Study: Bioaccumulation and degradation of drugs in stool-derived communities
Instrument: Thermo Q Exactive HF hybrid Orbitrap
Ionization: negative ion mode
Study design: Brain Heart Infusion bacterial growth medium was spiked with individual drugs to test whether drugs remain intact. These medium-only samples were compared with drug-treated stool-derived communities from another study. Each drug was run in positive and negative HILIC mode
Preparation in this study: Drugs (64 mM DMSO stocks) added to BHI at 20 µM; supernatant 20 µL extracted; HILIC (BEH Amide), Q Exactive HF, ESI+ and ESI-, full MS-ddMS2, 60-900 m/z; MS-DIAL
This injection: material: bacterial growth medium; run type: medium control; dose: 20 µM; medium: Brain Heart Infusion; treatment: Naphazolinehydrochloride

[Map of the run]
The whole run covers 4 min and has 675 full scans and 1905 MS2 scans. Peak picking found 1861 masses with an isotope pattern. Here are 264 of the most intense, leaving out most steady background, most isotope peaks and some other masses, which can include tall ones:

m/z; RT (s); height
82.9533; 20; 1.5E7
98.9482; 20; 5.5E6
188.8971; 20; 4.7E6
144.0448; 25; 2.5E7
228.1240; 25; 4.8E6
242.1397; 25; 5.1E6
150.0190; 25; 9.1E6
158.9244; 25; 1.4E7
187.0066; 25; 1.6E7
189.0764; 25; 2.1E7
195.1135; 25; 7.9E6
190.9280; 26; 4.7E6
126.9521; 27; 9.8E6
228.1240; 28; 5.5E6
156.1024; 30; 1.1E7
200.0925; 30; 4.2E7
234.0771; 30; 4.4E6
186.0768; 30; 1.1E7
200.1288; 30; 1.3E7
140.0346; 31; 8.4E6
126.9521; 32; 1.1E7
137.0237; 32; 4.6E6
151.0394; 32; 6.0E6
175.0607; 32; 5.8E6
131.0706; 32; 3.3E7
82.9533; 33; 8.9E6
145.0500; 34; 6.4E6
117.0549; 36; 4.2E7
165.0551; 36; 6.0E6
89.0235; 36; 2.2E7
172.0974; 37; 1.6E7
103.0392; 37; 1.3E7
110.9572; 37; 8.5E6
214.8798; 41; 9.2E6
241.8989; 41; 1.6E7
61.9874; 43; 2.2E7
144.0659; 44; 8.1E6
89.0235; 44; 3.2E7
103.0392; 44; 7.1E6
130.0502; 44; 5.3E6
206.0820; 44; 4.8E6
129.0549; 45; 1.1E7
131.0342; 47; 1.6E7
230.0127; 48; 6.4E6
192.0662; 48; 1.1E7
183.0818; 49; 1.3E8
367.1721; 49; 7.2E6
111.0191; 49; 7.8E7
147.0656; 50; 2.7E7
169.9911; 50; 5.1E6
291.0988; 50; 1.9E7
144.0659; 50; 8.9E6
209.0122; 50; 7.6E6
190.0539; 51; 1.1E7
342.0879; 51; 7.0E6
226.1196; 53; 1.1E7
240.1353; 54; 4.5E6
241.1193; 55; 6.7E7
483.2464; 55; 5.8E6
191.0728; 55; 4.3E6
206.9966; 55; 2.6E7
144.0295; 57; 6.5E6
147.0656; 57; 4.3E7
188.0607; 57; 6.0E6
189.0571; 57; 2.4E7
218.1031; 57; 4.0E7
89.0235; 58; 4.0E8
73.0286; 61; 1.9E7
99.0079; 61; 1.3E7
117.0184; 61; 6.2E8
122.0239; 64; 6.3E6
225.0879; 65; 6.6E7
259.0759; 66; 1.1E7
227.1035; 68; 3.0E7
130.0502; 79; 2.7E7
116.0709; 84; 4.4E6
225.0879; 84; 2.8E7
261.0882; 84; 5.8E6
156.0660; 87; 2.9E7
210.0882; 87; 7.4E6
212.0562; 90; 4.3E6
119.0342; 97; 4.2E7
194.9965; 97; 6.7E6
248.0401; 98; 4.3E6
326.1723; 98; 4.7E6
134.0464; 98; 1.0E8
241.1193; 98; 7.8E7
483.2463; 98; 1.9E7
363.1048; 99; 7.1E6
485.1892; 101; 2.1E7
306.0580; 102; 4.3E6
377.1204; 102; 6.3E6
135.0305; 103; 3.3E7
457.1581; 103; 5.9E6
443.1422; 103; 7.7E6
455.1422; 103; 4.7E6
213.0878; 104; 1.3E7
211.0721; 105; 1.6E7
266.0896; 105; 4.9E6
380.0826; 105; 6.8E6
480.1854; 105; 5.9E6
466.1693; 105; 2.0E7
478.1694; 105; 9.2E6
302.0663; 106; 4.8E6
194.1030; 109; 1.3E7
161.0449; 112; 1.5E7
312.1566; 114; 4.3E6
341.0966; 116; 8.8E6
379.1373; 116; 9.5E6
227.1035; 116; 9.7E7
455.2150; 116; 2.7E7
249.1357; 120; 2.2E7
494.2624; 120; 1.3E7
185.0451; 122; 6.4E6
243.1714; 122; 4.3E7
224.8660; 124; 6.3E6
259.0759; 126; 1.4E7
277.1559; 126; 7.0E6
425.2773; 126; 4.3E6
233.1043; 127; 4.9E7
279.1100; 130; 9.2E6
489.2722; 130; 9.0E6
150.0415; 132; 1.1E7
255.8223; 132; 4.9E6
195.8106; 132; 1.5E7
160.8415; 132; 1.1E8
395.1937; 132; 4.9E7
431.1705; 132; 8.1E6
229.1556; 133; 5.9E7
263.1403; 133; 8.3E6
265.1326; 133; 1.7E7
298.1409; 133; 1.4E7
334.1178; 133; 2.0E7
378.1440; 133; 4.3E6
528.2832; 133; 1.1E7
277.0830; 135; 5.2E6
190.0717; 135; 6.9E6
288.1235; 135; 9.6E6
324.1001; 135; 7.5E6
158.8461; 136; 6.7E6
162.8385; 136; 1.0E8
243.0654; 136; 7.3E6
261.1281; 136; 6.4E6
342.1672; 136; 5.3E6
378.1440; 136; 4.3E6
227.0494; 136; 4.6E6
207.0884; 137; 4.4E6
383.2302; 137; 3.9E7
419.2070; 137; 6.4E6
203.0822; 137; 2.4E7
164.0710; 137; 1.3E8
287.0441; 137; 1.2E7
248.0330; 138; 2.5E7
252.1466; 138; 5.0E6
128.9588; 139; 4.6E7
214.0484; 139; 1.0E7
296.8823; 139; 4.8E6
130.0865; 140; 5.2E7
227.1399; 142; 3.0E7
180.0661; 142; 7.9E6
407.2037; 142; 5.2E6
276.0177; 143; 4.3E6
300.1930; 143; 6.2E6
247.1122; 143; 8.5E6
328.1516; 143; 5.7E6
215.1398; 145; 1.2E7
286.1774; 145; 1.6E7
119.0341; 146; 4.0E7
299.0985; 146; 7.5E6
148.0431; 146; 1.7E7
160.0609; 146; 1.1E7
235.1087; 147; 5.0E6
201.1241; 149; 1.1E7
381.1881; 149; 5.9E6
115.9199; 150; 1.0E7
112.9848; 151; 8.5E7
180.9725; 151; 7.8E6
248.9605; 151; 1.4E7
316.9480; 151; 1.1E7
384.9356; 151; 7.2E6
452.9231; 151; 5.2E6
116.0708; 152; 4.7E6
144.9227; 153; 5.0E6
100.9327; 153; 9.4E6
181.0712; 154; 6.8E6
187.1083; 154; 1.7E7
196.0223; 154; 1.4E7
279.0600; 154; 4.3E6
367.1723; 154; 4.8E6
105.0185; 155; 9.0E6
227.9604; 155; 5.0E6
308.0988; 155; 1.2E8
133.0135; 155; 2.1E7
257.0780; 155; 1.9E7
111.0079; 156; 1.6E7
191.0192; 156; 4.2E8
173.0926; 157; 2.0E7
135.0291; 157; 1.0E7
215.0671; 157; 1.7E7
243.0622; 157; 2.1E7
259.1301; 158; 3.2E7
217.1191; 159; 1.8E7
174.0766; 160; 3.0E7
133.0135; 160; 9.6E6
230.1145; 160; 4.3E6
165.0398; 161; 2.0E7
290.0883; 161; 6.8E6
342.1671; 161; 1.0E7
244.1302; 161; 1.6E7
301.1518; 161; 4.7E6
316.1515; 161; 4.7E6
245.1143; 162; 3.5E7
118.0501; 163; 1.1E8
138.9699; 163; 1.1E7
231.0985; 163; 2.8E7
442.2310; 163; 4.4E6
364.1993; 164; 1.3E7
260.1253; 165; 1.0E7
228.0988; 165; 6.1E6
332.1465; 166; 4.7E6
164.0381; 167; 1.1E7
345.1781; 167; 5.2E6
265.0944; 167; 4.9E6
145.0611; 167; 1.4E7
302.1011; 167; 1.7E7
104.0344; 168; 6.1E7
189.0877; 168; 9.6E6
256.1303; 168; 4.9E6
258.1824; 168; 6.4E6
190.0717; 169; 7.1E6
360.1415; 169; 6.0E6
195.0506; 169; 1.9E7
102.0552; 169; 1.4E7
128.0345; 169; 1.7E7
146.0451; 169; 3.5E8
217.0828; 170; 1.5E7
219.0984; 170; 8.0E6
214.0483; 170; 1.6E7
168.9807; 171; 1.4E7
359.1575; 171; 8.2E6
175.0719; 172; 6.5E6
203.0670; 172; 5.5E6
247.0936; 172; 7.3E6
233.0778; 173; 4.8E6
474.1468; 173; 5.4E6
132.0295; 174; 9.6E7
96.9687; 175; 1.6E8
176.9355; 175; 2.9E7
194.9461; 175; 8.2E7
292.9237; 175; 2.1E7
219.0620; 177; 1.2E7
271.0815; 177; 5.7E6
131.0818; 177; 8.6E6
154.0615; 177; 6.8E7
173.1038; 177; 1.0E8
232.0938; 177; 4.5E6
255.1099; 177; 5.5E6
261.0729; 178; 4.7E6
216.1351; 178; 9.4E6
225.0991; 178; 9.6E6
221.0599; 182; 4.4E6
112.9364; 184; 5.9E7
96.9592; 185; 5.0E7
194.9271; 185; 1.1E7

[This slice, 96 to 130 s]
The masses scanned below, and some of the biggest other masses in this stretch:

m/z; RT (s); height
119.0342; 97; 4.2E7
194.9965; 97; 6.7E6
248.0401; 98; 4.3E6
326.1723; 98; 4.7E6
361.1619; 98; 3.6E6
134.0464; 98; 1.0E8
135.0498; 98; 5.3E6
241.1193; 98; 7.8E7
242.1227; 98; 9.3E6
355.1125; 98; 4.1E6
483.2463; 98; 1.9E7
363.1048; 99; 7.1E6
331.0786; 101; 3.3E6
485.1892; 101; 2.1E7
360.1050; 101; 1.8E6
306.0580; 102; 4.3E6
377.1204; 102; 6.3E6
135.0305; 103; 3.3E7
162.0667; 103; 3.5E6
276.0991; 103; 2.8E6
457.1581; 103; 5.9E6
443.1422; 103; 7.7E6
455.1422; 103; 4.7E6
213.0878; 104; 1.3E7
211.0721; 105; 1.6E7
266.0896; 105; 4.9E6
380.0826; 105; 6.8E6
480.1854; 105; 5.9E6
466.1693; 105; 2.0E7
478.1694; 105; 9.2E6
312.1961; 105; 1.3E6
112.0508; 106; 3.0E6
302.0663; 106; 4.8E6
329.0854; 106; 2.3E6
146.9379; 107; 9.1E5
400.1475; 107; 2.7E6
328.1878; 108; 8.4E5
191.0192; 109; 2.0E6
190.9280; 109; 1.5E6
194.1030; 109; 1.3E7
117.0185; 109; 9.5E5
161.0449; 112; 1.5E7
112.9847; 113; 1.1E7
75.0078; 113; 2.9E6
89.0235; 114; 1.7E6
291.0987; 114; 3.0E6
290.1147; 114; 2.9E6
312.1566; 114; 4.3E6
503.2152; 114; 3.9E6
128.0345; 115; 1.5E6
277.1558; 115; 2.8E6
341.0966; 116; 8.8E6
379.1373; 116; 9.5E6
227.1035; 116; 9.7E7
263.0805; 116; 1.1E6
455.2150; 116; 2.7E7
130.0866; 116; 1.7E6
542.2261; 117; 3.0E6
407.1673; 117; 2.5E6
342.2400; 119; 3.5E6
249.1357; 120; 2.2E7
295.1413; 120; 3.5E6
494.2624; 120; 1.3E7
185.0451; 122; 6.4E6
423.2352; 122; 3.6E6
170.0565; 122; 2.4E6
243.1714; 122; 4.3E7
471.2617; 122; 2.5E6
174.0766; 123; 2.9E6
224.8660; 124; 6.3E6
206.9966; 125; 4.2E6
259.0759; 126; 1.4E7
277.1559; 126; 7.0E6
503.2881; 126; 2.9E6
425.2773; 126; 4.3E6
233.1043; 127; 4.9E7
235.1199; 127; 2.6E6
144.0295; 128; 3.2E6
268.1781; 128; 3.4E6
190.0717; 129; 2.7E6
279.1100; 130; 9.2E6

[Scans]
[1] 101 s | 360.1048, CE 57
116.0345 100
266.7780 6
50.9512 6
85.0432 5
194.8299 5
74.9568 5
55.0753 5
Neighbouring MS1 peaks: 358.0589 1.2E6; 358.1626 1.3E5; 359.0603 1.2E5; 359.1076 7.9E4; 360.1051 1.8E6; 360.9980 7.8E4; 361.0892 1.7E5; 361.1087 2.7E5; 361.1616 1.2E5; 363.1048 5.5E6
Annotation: Formula candidates: C13H18N3O9- 0.15. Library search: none.

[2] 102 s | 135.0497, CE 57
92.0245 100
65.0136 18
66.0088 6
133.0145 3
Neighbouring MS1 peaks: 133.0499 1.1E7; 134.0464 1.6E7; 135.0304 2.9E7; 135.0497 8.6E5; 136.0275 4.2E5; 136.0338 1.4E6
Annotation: Best ion formula, uncertain: C5H4N5-. What was isolated is the M+1 isotope of that ion. The spectrum may be mixed.

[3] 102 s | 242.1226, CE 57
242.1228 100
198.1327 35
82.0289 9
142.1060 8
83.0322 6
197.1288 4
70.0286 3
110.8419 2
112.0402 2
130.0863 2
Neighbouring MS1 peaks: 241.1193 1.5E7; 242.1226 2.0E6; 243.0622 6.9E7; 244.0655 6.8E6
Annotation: Composition C11H17N2O4-; not identified further. What was isolated is the M+1 isotope of that ion.

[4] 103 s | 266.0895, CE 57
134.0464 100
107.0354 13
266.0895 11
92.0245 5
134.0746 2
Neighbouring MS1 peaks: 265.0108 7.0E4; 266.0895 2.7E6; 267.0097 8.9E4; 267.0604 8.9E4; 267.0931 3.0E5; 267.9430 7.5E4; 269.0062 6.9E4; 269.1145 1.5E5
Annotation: Likely Adenosine, Nc1ncnc2c1ncn2C1OC(CO)C(O)C1O (C10H13N5O4, [M-H]-).
Fragment ions:
92.0245 C4H2N3-
134.0464 C5H4N5- deprotonated adenine
266.0895 C10H12N5O4- precursor
Chance of each structure for C10H13N5O4 [M-H]-:
Adenosine, Nc1ncnc2c1ncn2C1OC(CO)C(O)C1O: 0.78
other: 0.22

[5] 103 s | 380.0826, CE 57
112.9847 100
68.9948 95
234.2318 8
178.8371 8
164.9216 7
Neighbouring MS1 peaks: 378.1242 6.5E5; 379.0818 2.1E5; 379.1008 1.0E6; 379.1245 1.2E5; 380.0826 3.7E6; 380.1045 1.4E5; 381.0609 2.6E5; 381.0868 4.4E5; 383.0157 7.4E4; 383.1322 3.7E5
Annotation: Elutes with scan 4, and the two masses fit one molecule, C10H13N5O4, as [M-H]- there and [M+CF3COO]- here. Likely Adenosine, Nc1ncnc2c1ncn2C1OC(CO)C(O)C1O (C10H13N5O4, [M+CF3COO]-). Another ion of the same compound would help confirm this.
Fragment ions:
68.9948 CF3-
112.9847 C2F3O2-

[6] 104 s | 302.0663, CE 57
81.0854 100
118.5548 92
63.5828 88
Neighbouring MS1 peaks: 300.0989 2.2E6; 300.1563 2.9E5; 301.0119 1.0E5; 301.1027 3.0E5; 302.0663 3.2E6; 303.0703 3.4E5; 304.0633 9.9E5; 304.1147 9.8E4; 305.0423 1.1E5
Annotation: Comes out with scan 4, and the two masses fit one molecule, C10H13N5O4, as [M-H]- there and [M+Cl]- here. So this ion is probably C10H13ClN5O4-.

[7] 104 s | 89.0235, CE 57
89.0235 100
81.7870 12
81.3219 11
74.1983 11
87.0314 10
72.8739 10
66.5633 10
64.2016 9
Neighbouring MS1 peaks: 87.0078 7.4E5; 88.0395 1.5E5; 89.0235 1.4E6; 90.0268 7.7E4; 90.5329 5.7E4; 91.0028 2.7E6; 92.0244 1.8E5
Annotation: Composition C3H5O3-; not identified further. A better scan would help confirm this.

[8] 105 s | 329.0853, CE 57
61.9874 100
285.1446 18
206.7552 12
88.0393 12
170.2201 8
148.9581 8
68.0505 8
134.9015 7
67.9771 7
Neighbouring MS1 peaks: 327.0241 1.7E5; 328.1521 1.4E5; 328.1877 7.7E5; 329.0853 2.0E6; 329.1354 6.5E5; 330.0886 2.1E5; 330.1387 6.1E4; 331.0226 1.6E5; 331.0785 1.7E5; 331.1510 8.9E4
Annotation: Comes out with scan 4, and the two masses fit one molecule, C10H13N5O4, as [M-H]- there and [M+NO3]- here. From this scan alone: No confident formula. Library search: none.

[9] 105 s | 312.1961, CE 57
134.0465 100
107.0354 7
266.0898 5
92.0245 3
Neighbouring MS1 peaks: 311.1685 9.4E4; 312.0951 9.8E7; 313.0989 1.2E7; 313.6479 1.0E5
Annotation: Formula candidates: C12H30N3O4S- 0.30. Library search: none. The spectrum may be mixed.

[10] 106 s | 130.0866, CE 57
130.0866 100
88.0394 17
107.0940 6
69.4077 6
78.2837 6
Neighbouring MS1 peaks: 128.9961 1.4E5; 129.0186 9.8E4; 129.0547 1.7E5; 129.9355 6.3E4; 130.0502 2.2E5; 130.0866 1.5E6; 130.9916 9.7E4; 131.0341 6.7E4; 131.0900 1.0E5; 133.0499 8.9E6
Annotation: Best ion formula, uncertain: C6H12NO2-. A better scan would help confirm this.

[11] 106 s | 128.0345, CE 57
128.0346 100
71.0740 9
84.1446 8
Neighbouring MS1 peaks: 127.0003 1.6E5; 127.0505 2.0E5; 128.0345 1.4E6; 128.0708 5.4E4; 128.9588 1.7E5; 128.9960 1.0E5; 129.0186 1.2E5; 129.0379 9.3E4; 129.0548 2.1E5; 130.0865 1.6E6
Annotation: Best ion formula, uncertain: C5H6NO3-. A better scan would help confirm this.

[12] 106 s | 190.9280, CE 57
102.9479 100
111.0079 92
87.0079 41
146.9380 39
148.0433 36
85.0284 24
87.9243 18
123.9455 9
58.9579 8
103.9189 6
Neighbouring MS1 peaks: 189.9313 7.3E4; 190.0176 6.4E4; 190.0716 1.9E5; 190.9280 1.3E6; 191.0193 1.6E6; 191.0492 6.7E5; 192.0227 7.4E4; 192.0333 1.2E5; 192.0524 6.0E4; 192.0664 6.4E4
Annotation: Reads as inorganic or metal-containing ion. The spectrum may be mixed.

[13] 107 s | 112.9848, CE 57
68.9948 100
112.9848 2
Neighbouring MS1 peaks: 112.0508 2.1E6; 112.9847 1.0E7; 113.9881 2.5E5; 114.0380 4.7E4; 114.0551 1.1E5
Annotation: Likely Trifluoroacetic acid, O=C(O)C(F)(F)F (C2HF3O2, [M-H]-). Class: Carboxylic acids and derivatives. A better scan would help confirm this.
Fragment ions:
68.9948 CF3- loss of CO2
112.9848 C2F3O2- precursor
Chance of each structure for C2HF3O2 [M-H]-:
Trifluoroacetic acid, O=C(O)C(F)(F)F: 0.77
other: 0.23

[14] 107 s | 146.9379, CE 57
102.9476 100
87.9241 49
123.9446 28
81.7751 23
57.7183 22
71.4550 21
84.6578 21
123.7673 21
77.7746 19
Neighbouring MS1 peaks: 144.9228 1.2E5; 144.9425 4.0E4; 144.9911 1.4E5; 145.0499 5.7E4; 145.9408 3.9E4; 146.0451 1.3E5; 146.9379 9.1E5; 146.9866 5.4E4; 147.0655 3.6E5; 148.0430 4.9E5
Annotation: Reads as inorganic or metal-containing ion.

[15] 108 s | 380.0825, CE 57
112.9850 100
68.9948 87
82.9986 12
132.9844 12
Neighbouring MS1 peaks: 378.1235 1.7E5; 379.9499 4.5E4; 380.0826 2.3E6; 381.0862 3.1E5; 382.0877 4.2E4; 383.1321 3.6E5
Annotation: Appears at about the same time as scan 4, and the two masses fit one molecule, C10H13N5O4, as [M-H]- there and [M+CF3COO]- here. Likely Adenosine, Nc1ncnc2c1ncn2C1OC(CO)C(O)C1O (C10H13N5O4, [M+CF3COO]-). Another ion of the same compound would help confirm this.
Fragment ions:
68.9948 CF3-
112.9850 C2F3O2-

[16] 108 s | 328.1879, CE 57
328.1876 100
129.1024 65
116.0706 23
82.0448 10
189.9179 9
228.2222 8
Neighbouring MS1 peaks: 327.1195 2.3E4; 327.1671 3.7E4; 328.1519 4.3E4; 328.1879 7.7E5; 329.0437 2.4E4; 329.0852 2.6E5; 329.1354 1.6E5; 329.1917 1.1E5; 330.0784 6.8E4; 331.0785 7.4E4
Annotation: Composition C15H26N3O5-; not identified further. A better scan would help confirm this.
Fragment ions:
116.0706 C5H10NO2-
129.1024 C6H13N2O-
328.1876 C15H26N3O5- precursor

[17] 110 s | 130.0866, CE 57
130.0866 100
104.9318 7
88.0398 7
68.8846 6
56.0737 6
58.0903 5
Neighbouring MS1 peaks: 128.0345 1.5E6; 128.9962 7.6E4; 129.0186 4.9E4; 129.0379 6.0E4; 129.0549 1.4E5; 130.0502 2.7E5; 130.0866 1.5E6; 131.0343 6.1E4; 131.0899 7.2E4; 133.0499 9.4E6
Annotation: Best ion formula, uncertain: C6H12NO2-. A better scan would help confirm this.

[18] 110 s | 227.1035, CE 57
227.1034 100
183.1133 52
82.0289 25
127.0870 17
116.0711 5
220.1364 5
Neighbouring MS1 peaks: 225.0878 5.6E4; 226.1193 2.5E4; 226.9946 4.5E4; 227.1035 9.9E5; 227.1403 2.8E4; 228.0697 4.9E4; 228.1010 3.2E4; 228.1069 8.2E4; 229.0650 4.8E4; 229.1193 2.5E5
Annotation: Likely Pyroglutamylvaline, CC(C)C(NC(=O)C1CCC(=O)N1)C(=O)O or a close isomer (C10H16N2O4, [M-H]-). Class: Carboxylic acids and derivatives.
Fragment ions:
82.0289 C4H4NO-
116.0711 C5H10NO2-
127.0870 C6H11N2O-
183.1133 C9H15N2O2- loss of CO2
227.1034 C10H15N2O4- precursor

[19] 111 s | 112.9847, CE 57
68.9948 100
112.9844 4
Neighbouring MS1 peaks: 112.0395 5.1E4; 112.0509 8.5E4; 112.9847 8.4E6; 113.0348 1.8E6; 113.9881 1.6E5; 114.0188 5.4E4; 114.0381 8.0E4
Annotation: Likely Trifluoroacetic acid, O=C(O)C(F)(F)F (C2HF3O2, [M-H]-). Class: Carboxylic acids and derivatives. A better scan would help confirm this.
Fragment ions:
68.9948 CF3- loss of CO2
112.9844 C2F3O2- precursor
Chance of each structure for C2HF3O2 [M-H]-:
Trifluoroacetic acid, O=C(O)C(F)(F)F: 0.77
other: 0.23

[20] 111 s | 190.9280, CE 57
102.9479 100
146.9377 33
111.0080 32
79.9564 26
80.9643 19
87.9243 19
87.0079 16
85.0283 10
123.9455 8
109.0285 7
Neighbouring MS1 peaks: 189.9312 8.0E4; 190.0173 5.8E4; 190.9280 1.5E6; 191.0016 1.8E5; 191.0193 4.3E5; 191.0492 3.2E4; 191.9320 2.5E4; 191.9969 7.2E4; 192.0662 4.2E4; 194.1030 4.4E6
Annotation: Reads as inorganic or metal-containing ion.

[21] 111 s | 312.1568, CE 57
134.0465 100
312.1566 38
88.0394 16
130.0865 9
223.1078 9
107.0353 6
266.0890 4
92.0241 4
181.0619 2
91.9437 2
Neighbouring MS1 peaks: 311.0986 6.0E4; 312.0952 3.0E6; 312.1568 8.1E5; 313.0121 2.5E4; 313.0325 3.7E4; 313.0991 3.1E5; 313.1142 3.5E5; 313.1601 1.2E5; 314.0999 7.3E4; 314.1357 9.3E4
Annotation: C14H22N3O5-; most likely C14H23N3O5 as [M-H]-. No structure assigned. A better scan would help confirm this. The spectrum may be mixed.
Fragment ions:
88.0394 C3H6NO2-
107.0353 C3H7O4-
130.0865 C6H12NO2-
223.1078 C11H15N2O3- loss of C3H7NO2
312.1566 C14H22N3O5- precursor
Chance of each structure for C14H23N3O5 [M-H]-:
CCC(C)C(NC(=O)C1CCC(=O)N1)C(=O)NC(C)C(=O)O (in silico): 0.09
CC(C)CC(NC(=O)C1CCC(=O)N1)C(=O)NC(C)C(=O)O (in silico): 0.04
other: 0.87

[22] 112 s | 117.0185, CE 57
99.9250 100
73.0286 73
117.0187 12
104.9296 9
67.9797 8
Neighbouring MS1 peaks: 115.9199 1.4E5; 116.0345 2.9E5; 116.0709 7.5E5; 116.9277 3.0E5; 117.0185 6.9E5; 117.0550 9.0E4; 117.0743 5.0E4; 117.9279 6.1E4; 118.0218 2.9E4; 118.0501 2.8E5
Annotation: Best ion formula, uncertain: C4H5O4-.

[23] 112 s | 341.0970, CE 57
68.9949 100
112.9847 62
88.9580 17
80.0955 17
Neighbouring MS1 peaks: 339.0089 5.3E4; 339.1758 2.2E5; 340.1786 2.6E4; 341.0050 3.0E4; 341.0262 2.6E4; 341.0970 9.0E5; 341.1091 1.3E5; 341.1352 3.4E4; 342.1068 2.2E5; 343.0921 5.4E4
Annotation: Comes out with scan 18, and together they fit one molecule, C10H16N2O4, as [M-H]- there and [M+CF3COO]- here. Tentatively Pyroglutamylvaline, CC(C)C(NC(=O)C1CCC(=O)N1)C(=O)O or a related isomer (C10H16N2O4, [M+CF3COO]-). Another ion of the same compound would help confirm this.
Fragment ions:
68.9949 CF3-
112.9847 C2F3O2-

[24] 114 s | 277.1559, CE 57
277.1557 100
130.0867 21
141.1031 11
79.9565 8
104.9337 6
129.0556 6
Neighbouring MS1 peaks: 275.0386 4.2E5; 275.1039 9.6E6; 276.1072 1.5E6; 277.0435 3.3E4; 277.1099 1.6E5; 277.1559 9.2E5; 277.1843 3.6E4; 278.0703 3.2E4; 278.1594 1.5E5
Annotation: Likely Phenylalanylisoleucine, CCC(C)C(NC(=O)C(N)Cc1ccccc1)C(=O)O or a close isomer (C15H22N2O3, [M-H]-). Class: Carboxylic acids and derivatives.
Fragment ions:
129.0556 C6H9O3-
130.0867 C6H12NO2-
141.1031 C7H13N2O-
277.1557 C15H21N2O3- precursor
Chance of each structure for C15H22N2O3 [M-H]-:
Phenylalanylisoleucine, CCC(C)C(NC(=O)C(N)Cc1ccccc1)C(=O)O: 0.42
H-Phe-Leu-OH, CC(C)CC(NC(=O)C(N)Cc1ccccc1)C(=O)O: 0.18
other: 0.40

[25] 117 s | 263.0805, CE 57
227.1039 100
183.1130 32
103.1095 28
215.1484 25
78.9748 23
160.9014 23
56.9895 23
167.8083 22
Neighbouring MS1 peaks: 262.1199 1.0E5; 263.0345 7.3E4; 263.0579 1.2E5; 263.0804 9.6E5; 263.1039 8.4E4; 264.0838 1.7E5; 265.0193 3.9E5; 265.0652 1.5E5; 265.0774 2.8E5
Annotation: Elutes with scan 18, and together they fit one molecule, C10H16N2O4, as [M-H]- there and [M+Cl]- here. So this ion is probably C10H16ClN2O4-.

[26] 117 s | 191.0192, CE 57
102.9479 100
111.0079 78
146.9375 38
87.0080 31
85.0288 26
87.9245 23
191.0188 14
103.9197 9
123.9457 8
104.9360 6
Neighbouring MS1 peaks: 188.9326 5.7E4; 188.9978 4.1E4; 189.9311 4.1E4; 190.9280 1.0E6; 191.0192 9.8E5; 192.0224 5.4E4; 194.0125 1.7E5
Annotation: Composition C6H7O7-; not identified further. Much of the strong signal is not assigned to this ion. The spectrum may be mixed.

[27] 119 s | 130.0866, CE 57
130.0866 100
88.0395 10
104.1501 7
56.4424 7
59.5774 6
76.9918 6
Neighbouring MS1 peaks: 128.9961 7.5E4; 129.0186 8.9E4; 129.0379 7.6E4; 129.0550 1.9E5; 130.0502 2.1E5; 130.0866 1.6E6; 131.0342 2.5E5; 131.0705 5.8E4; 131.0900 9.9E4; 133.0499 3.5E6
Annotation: Composition C6H12NO2-; not identified further. A better scan would help confirm this.

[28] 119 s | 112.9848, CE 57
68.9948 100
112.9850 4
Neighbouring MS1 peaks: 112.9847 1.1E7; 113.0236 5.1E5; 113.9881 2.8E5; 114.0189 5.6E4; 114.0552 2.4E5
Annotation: Likely Trifluoroacetic acid, O=C(O)C(F)(F)F (C2HF3O2, [M-H]-). Class: Carboxylic acids and derivatives. A better scan would help confirm this.
Fragment ions:
68.9948 CF3- loss of CO2
112.9850 C2F3O2- precursor
Chance of each structure for C2HF3O2 [M-H]-:
Trifluoroacetic acid, O=C(O)C(F)(F)F: 0.77
other: 0.23

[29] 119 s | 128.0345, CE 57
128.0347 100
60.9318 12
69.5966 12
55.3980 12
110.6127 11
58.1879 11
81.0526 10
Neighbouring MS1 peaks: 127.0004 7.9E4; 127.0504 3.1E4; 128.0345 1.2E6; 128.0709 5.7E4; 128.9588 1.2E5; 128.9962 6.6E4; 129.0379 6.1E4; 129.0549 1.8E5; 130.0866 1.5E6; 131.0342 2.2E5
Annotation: Best ion formula, uncertain: C5H6NO3-. A better scan would help confirm this.

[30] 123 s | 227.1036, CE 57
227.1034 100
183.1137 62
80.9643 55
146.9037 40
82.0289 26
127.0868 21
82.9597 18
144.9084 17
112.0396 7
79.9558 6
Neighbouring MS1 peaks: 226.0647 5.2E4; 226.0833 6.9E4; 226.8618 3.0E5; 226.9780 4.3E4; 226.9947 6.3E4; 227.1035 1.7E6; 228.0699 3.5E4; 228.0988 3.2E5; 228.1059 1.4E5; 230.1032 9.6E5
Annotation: Tentatively Pyroglutamylvaline, CC(C)C(NC(=O)C1CCC(=O)N1)C(=O)O or a related isomer (C10H16N2O4, [M-H]-).

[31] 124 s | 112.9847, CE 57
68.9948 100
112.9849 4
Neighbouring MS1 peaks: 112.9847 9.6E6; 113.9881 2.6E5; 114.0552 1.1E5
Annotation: Likely Trifluoroacetic acid, O=C(O)C(F)(F)F (C2HF3O2, [M-H]-). A better scan would help confirm this.
Fragment ions:
68.9948 CF3- loss of CO2
112.9849 C2F3O2- precursor
Chance of each structure for C2HF3O2 [M-H]-:
Trifluoroacetic acid, O=C(O)C(F)(F)F: 0.77
other: 0.23

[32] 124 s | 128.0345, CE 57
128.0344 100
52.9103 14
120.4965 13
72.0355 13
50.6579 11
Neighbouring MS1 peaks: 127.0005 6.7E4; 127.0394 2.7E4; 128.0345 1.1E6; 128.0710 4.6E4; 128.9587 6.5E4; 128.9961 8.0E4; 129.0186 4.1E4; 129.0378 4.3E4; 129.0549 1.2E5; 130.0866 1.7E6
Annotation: Best ion formula, uncertain: C5H6NO3-. A better scan would help confirm this.

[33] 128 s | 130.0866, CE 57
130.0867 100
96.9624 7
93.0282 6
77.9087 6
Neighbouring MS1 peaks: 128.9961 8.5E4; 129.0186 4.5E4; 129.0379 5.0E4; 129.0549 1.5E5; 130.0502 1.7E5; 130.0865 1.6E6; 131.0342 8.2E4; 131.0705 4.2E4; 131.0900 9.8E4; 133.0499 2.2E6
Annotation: Best ion formula, uncertain: C6H12NO2-.

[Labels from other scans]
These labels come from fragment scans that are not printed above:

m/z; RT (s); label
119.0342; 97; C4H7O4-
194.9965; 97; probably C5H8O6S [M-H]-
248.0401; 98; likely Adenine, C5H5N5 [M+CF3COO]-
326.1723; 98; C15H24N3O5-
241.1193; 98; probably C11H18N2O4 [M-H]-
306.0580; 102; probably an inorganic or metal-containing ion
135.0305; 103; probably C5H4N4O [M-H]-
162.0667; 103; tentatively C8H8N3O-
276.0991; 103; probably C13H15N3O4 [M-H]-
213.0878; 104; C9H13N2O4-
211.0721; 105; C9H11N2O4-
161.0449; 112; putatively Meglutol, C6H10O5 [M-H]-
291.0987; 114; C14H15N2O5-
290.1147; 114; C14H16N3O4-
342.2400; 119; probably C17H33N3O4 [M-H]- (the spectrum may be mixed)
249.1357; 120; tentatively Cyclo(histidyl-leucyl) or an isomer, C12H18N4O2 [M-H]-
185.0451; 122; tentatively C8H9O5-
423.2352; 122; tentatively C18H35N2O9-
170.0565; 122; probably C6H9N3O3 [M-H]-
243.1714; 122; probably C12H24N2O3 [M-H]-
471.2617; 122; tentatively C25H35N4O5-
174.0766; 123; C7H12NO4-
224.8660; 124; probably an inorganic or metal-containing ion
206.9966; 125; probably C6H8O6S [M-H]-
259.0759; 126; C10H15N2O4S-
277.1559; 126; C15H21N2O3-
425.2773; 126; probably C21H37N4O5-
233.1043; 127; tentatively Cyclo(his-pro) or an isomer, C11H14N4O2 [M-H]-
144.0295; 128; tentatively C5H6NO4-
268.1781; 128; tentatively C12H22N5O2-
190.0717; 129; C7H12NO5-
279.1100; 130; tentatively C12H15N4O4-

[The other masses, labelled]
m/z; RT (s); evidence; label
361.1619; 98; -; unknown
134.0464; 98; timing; probably [M-H]- of the molecule that gives 248.0401 (likely Adenine)
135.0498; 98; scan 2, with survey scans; probably an isotope peak of 134.0464
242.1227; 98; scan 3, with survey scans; probably an isotope peak of 241.1193
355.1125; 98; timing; probably [M+CF3COO]- of the molecule that gives 241.1193 (C11H18N2O4)
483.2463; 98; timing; probably [2M-H]- of the molecule that gives 241.1193 (C11H18N2O4)
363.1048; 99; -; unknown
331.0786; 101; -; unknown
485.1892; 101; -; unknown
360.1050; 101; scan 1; unknown
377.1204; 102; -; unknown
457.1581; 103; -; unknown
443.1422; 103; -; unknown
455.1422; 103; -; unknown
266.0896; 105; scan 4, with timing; probably [M-H]- of the molecule that gives 380.0826 (likely Adenosine)
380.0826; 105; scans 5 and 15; likely Adenosine, C10H13N5O4 [M+CF3COO]-
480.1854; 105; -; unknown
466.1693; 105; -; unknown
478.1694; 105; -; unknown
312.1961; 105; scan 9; unknown
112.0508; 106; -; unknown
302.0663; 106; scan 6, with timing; probably [M+Cl]- of the molecule that gives 380.0826 (likely Adenosine)
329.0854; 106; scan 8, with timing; probably [M+NO3]- of the molecule that gives 380.0826 (likely Adenosine)
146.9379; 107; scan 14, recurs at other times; probably an inorganic or metal-containing ion (perhaps background, or a peak's tail)
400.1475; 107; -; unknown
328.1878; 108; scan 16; probably C15H26N3O5-
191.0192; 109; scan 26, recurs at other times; probably C6H7O7- (the spectrum may be mixed) (perhaps background, or a peak's tail)
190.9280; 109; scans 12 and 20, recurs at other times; probably an inorganic or metal-containing ion (perhaps background, or a peak's tail)
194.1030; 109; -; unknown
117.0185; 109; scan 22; tentatively C4H5O4-
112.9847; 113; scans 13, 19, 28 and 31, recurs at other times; likely Trifluoroacetic acid, C2HF3O2 [M-H]-, usually a lab contaminant (perhaps background, or a peak's tail)
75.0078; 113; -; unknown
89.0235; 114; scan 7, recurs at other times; probably C3H5O3- (perhaps background, or a peak's tail)
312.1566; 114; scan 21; probably C14H23N3O5 [M-H]- (the spectrum may be mixed)
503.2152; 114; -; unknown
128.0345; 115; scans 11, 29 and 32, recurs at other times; tentatively C5H6NO3- (perhaps background, or a peak's tail)
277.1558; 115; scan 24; likely Phenylalanylisoleucine or an isomer, C15H22N2O3 [M-H]-
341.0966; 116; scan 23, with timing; probably [M+CF3COO]- of the molecule that gives 227.1035 (likely Pyroglutamylvaline or an isomer)
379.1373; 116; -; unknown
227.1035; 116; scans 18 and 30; likely Pyroglutamylvaline or an isomer, C10H16N2O4 [M-H]-
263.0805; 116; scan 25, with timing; probably [M+Cl]- of the molecule that gives 227.1035 (likely Pyroglutamylvaline or an isomer)
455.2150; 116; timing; probably [2M-H]- of the molecule that gives 227.1035 (likely Pyroglutamylvaline or an isomer)
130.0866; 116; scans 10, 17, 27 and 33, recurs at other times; tentatively C6H12NO2- (perhaps background, or a peak's tail)
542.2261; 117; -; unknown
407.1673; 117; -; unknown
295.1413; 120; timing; probably [M+HCOO]- of the molecule that gives 249.1357 (tentatively Cyclo(histidyl-leucyl) or an isomer)
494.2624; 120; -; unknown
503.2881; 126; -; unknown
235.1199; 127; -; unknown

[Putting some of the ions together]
- At 98 s, 2 masses probably come from one molecule, likely Adenine (C5H5N5): 248.0401 [M+CF3COO]- and 134.0464 [M-H]-.
- At 98 s, 3 masses probably come from one molecule, C11H18N2O4: 241.1193 [M-H]-, 355.1125 [M+CF3COO]- and 483.2463 [2M-H]-.
- At 105 s, 4 masses probably come from one molecule, likely Adenosine (C10H13N5O4): 380.0826 [M+CF3COO]-, 266.0896 [M-H]-, 302.0663 [M+Cl]- and 329.0854 [M+NO3]-.
- At 116 s, 4 masses probably come from one molecule, likely Pyroglutamylvaline or an isomer (C10H16N2O4): 227.1035 [M-H]-, 263.0805 [M+Cl]-, 341.0966 [M+CF3COO]- and 455.2150 [2M-H]-.
- At 120 s, 2 masses probably come from one molecule, tentatively Cyclo(histidyl-leucyl) or an isomer (C12H18N4O2): 249.1357 [M-H]- and 295.1413 [M+HCOO]-.